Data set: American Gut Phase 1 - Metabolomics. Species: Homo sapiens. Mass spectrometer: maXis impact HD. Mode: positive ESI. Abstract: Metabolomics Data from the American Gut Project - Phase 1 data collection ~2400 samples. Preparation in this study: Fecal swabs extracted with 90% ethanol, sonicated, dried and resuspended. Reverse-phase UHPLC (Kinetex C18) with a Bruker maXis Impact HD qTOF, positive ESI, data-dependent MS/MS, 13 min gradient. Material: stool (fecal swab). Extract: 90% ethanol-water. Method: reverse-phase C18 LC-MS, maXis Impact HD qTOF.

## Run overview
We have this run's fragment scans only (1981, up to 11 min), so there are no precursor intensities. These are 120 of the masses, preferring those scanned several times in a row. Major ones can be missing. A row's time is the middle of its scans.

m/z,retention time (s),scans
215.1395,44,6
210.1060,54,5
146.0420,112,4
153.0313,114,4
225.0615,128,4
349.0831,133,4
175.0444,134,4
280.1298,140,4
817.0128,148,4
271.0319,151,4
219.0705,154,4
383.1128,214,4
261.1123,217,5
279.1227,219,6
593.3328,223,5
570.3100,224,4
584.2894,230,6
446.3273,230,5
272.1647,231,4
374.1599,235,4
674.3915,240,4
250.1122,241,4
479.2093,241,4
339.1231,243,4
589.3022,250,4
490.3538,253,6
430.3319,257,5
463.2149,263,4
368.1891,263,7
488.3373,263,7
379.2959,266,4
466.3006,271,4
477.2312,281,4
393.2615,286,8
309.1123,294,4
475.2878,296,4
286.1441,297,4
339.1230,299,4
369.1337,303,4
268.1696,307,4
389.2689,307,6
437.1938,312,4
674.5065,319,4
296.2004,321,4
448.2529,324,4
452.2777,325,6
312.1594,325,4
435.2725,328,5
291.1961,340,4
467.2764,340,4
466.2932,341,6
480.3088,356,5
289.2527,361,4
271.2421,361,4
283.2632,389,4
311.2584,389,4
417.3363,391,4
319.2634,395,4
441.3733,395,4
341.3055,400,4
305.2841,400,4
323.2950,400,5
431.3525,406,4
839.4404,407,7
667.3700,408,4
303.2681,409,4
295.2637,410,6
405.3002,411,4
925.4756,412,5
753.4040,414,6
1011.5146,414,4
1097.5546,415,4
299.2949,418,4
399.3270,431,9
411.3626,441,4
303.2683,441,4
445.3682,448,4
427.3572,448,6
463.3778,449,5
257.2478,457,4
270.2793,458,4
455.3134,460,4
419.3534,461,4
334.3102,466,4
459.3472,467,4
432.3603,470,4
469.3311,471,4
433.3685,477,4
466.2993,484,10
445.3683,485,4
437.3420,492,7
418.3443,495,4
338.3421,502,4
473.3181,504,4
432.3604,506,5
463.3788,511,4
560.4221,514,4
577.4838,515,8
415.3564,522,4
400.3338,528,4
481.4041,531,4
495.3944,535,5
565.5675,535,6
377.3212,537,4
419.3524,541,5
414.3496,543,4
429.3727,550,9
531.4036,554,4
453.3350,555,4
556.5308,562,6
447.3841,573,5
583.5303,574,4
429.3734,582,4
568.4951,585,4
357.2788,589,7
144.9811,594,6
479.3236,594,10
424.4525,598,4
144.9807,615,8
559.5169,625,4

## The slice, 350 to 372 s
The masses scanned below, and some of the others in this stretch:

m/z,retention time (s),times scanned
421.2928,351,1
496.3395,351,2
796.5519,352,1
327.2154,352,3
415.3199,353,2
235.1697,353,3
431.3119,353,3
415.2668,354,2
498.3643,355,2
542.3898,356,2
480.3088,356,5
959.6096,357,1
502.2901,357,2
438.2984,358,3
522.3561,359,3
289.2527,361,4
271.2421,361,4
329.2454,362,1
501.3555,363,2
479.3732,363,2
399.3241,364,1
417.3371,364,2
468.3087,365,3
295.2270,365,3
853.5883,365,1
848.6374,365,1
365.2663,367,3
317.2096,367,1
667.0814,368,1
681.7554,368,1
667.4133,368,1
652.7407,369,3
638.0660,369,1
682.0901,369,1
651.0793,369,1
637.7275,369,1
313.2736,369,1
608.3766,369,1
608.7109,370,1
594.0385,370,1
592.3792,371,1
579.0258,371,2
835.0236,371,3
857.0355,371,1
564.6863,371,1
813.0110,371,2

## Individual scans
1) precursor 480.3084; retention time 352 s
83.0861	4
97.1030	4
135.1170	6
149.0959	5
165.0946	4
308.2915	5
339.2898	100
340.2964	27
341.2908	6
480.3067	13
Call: Lipid: LPE 18:1 (C23H46NO7P, [M+H]+).
Peak assignments:
480.3067 precursor
339.2898 C21H39O3+
149.0959 C10H13O+
135.1170 C10H15+
83.0861 C6H11+

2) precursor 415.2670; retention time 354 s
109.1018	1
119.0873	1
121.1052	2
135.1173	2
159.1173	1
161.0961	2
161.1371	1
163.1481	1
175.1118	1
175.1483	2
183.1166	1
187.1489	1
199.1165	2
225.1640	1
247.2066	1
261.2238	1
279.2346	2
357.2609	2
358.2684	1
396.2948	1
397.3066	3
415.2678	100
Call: Fragments with one fitting formula: 163.1481 C12H19+, 159.1173 C12H15+, 135.1173 C10H15+, 109.1018 C8H13+.

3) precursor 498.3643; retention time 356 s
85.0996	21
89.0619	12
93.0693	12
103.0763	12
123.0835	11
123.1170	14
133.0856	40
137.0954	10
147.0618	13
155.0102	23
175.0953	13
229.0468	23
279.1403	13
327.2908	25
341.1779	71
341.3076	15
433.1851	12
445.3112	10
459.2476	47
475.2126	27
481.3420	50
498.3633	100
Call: Composition C24H52NO9+; not identified further. This scan alone may not settle the call.

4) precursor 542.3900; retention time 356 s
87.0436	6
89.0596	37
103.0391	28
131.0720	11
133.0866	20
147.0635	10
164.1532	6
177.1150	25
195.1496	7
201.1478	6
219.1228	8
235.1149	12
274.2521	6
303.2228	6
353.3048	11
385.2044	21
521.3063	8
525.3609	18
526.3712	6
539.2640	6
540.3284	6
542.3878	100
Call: Best ion formula, uncertain: C26H56NO10+.

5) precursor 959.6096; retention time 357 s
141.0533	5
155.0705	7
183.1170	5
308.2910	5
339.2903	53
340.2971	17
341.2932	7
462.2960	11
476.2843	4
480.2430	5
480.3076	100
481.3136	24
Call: Comes out with scan 1, and the two masses fit one molecule, C23H46NO7P, as [M+H]+ there and [2M+H]+ here. So this ion is probably C46H93N2O14P2+.
Peak assignments:
480.3076 C23H47NO7P+
462.2960 C23H45NO6P+
339.2903 C21H39O3+
155.0705 C8H11O3+

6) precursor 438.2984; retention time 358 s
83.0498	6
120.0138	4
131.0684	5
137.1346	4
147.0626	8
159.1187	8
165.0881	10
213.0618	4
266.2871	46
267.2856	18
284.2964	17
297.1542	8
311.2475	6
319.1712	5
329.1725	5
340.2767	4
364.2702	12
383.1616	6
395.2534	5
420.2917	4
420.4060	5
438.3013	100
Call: Best ion formula, uncertain: C21H45NO6P+.

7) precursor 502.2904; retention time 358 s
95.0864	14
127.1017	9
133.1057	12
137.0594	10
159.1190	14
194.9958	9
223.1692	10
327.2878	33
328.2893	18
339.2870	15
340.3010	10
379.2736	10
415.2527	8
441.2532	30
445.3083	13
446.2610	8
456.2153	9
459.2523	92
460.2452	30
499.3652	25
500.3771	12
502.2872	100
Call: Comes out with scan 1, and the two masses fit one molecule, C23H46NO7P, as [M+H]+ there and [M+Na]+ here. Without that clue: Candidate ion formulas, none certain: C27H40N3O6+, score 0.10. Losses from the precursor: C3H6 to 460.2452. Fragments with one fitting formula: 95.0864 C7H11+.

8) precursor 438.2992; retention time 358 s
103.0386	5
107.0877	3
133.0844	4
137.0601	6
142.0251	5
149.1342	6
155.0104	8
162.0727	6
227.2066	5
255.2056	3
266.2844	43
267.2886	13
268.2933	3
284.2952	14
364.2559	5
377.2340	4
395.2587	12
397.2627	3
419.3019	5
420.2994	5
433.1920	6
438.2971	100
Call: Ion C21H45NO6P+, likely [M+H]+ of C21H44NO6P; structure open.
Peak assignments:
438.2971 precursor
284.2952 C18H38NO+
266.2844 C18H36N+
155.0104 C3H8O5P+
137.0601 C8H9O2+
103.0386 C4H7O3+

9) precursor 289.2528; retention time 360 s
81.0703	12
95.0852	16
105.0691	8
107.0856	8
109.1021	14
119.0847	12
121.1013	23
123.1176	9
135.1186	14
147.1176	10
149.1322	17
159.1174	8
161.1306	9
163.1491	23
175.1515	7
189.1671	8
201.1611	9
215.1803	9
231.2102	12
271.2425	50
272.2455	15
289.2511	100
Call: Composition C20H33O+; not identified further. This scan alone may not settle the call.
Peak assignments:
289.2511 precursor
271.2425 C20H31+ (loss of H2O)
231.2102 C17H27+ (loss of C3H6O)
215.1803 C16H23+ (loss of C4H10O)
163.1491 C12H19+
159.1174 C12H15+
149.1322 C11H17+
147.1176 C11H15+
123.1176 C9H15+
121.1013 C9H13+
119.0847 C9H11+
109.1021 C8H13+
107.0856 C8H11+
105.0691 C8H9+
95.0852 C7H11+
81.0703 C6H9+

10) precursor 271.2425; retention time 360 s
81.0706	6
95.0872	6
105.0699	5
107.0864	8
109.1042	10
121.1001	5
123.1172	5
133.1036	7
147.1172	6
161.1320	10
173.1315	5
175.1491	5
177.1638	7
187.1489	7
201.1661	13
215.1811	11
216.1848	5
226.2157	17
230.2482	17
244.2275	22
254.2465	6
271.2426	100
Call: Best ion formula, uncertain: C20H31+. This scan alone may not settle the call.

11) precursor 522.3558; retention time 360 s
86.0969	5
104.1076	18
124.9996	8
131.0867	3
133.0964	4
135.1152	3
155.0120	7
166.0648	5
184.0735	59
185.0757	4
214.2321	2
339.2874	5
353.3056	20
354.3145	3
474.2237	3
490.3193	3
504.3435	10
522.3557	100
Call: lysophosphatidylcholine; LPC 18:1; C26H52NO7P; [M+H]+.
Peak assignments:
522.3557 precursor
504.3435 C26H51NO6P+ (loss of H2O)
354.3145 C25H40N+
353.3056 C22H41O3+
184.0735 C5H15NO4P+
166.0648 C12H8N+
124.9996 C2H6O4P+
104.1076 C5H14NO+
86.0969 C5H12N+

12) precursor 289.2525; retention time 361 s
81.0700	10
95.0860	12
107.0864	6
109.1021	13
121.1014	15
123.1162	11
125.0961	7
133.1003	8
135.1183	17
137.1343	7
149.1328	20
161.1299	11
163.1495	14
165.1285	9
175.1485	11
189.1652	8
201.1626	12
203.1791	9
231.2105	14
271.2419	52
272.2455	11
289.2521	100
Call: Composition C20H33O+; not identified further.
Peak assignments:
289.2521 precursor
271.2419 C20H31+ (loss of H2O)
231.2105 C17H27+ (loss of C3H6O)
203.1791 C15H23+ (loss of C5H10O)
189.1652 C14H21+
175.1485 C13H19+
165.1285 C11H17O+
149.1328 C11H17+
133.1003 C10H13+
125.0961 C8H13O+
123.1162 C9H15+
121.1014 C9H13+
109.1021 C8H13+
107.0864 C8H11+
95.0860 C7H11+
81.0700 C6H9+

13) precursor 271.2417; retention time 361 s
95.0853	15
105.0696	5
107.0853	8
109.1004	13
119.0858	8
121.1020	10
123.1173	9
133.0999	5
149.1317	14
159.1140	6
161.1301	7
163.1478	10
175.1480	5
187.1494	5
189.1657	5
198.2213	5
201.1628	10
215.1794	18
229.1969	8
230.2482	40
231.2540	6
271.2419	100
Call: Composition C20H31+; not identified further.
Peak assignments:
271.2419 precursor
215.1794 C16H23+ (loss of C4H8)
201.1628 C15H21+ (loss of C5H10)
187.1494 C14H19+ (loss of C6H12)
175.1480 C13H19+ (loss of C7H12)
163.1478 C12H19+
149.1317 C11H17+
123.1173 C9H15+
121.1020 C9H13+
119.0858 C9H11+
109.1004 C8H13+
107.0853 C8H11+
105.0696 C8H9+
95.0853 C7H11+

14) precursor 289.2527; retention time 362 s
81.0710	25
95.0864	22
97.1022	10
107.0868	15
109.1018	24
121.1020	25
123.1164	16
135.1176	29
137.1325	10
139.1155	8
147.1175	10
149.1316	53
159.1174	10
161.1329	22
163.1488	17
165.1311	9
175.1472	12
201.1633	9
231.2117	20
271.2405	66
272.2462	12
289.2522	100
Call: Composition C20H33O+; not identified further. Class: Prenol lipids.
Peak assignments:
289.2522 precursor
231.2117 C17H27+ (loss of C3H6O)
201.1633 C15H21+ (loss of C5H12O)
175.1472 C13H19+
163.1488 C12H19+
161.1329 C12H17+
159.1174 C12H15+
147.1175 C11H15+
137.1325 C10H17+
135.1176 C10H15+
123.1164 C9H15+
121.1020 C9H13+
109.1018 C8H13+
97.1022 C7H13+
95.0864 C7H11+

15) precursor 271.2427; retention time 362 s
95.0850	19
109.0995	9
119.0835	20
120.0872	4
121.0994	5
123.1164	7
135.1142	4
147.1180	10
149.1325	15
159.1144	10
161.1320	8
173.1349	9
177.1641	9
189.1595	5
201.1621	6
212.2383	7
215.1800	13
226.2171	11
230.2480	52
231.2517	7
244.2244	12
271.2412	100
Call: Best ion formula, uncertain: C20H31+.

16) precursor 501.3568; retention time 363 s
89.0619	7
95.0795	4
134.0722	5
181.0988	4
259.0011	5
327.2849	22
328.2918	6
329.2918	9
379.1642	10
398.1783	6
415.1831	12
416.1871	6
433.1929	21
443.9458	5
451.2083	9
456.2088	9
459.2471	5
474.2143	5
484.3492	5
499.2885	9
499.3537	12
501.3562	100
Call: Best ion formula, uncertain: C29H50NaO5+. Another ion of the same compound would help confirm this.

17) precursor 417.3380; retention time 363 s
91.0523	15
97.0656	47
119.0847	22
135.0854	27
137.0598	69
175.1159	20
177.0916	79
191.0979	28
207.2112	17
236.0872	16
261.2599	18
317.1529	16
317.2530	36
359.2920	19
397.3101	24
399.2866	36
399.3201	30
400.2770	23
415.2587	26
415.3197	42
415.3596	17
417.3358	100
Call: Composition C27H45O3+; not identified further. This scan alone may not settle the call. Much of the strong signal is not assigned to this ion.

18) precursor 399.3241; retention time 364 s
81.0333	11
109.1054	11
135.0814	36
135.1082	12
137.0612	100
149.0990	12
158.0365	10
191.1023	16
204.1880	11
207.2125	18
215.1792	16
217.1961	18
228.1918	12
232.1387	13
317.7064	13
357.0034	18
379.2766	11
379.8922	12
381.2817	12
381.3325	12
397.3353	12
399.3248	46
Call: Best ion formula, uncertain: C22H43N2O4+. This scan alone may not settle the call. Much of the strong signal is not assigned to this ion.

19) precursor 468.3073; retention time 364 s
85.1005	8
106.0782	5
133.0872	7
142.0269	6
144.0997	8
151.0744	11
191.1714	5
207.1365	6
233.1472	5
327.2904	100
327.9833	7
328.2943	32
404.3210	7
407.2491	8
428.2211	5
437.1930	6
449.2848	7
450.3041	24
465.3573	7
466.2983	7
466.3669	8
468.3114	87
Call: lysophosphatidylethanolamine; LPE 17:0; C22H46NO7P; [M+H]+.
Peak assignments:
468.3114 precursor
327.2904 C20H39O3+
142.0269 C2H9NO4P+
85.1005 C6H13+

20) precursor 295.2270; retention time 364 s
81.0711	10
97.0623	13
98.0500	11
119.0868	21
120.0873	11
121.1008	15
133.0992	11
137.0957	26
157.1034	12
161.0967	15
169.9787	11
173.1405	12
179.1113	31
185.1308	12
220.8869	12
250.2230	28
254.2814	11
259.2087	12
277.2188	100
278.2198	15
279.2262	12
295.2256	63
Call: Best ion formula, uncertain: C18H31O3+.

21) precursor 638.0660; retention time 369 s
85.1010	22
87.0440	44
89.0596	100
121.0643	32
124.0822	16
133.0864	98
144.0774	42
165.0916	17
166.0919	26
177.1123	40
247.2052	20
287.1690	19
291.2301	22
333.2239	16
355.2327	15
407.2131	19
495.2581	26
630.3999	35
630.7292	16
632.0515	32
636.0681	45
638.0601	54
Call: Fragments with one fitting formula: 133.0864 C6H13O3+, 89.0596 C4H9O2+, 87.0440 C4H7O2+, 85.1010 C6H13+. Often a marker: 133.0864 (polyethylene glycol unit), 89.0596 (polyethylene glycol unit); isomers are possible.

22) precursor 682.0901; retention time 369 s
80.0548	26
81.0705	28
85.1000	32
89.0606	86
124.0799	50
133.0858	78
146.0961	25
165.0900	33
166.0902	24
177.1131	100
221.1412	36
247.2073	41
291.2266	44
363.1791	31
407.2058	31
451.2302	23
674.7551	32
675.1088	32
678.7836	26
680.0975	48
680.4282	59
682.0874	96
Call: Fragments with one fitting formula: 146.0961 C10H12N+, 89.0606 C4H9O2+, 81.0705 C6H9+. Often a marker: 89.0606 (polyethylene glycol unit); isomers are possible.

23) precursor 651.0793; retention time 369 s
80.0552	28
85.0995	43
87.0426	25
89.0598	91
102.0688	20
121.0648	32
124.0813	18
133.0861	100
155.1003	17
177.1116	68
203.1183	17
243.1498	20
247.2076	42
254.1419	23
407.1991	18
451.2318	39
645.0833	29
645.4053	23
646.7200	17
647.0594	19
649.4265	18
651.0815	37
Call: Fragments with one fitting formula: 89.0598 C4H9O2+. Often a marker: 89.0598 (polyethylene glycol unit); isomers are possible.

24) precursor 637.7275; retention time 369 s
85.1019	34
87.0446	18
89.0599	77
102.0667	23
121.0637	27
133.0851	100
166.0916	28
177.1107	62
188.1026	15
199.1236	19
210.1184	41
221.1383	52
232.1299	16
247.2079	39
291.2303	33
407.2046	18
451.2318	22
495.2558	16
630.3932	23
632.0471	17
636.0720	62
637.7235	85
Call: Fragments with one fitting formula: 89.0599 C4H9O2+, 87.0446 C4H7O2+, 85.1019 C6H13+. Often a marker: 89.0599 (polyethylene glycol unit); isomers are possible.

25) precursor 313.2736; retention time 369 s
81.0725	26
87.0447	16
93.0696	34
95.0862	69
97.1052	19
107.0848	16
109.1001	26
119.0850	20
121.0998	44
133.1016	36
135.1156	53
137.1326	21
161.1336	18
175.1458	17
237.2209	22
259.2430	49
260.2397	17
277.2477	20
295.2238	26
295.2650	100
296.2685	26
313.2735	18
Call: Ion C19H37O3+, likely [M+H]+ of C19H36O3; structure open.
Peak assignments:
313.2735 precursor
295.2650 C19H35O2+ (loss of H2O)
259.2430 C19H31+ (loss of 3 H2O)
237.2209 C16H29O+ (loss of C3H8O2)
161.1336 C12H17+
137.1326 C10H17+
133.1016 C10H13+
119.0850 C9H11+
107.0848 C8H11+
95.0862 C7H11+
93.0696 C7H9+
87.0447 C4H7O2+

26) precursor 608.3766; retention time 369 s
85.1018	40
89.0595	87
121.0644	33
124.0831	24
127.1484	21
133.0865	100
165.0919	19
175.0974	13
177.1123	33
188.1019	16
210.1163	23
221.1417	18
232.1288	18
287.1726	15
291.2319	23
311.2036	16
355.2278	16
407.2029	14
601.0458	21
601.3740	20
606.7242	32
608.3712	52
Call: Fragments with one fitting formula: 165.0919 C10H13O2+, 133.0865 C6H13O3+, 127.1484 C9H19+, 89.0595 C4H9O2+, 85.1018 C6H13+. Often a marker: 133.0865 (polyethylene glycol unit), 89.0595 (polyethylene glycol unit); isomers are possible.

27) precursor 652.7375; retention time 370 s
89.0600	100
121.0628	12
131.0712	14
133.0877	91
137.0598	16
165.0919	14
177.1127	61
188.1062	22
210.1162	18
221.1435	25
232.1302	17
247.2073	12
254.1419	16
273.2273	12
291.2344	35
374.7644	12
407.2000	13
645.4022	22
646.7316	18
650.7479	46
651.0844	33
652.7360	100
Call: Fragments with one fitting formula: 131.0712 C6H11O3+, 89.0600 C4H9O2+. Often a marker: 89.0600 (polyethylene glycol unit); isomers are possible.

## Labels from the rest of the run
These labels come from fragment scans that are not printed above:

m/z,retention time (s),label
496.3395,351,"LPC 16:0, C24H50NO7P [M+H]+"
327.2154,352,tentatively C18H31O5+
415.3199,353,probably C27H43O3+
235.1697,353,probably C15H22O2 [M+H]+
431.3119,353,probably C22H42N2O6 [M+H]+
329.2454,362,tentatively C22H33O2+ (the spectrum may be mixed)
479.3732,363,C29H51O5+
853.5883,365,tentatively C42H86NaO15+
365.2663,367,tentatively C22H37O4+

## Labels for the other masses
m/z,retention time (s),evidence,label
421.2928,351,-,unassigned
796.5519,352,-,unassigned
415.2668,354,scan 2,unassigned
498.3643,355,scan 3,probably C24H52NO9+
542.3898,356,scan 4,tentatively C26H56NO10+
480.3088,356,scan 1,"LPE 18:1, C23H46NO7P [M+H]+"
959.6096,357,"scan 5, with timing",probably [2M+H]+ of the molecule that gives 480.3088 (LPE 18:1)
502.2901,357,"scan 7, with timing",probably [M+Na]+ of the molecule that gives 480.3088 (LPE 18:1)
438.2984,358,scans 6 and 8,probably C21H44NO6P [M+H]+
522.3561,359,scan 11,"LPC 18:1, C26H52NO7P [M+H]+"
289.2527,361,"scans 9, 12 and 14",probably C20H33O+
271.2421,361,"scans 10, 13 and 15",tentatively C20H31+
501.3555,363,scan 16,tentatively C29H50NaO5+
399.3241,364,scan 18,tentatively C22H43N2O4+ (the spectrum may be mixed)
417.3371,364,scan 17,probably C27H45O3+ (the spectrum may be mixed)
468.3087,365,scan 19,"LPE 17:0, C22H46NO7P [M+H]+"
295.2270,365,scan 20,tentatively C18H31O3+
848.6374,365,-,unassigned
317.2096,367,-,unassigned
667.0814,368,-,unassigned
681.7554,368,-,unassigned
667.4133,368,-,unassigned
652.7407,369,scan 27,unassigned
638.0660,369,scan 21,unassigned
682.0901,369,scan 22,unassigned
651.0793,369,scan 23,unassigned
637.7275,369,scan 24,unassigned
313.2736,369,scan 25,probably C19H36O3 [M+H]+
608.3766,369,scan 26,unassigned
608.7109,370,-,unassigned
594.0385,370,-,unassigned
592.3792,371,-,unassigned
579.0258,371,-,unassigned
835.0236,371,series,"likely a PEG-type polymer or detergent, in a series 44.026 Da apart in neutral mass"
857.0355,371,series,"likely a PEG-type polymer or detergent, in a series 44.026 Da apart in neutral mass"
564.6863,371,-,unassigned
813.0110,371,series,"likely a PEG-type polymer or detergent, in a series 44.026 Da apart in neutral mass"

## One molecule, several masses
- At 356 s, 3 masses probably come from one molecule, LPE 18:1 (C23H46NO7P): 480.3088 [M+H]+, 502.2901 [M+Na]+ and 959.6096 [2M+H]+.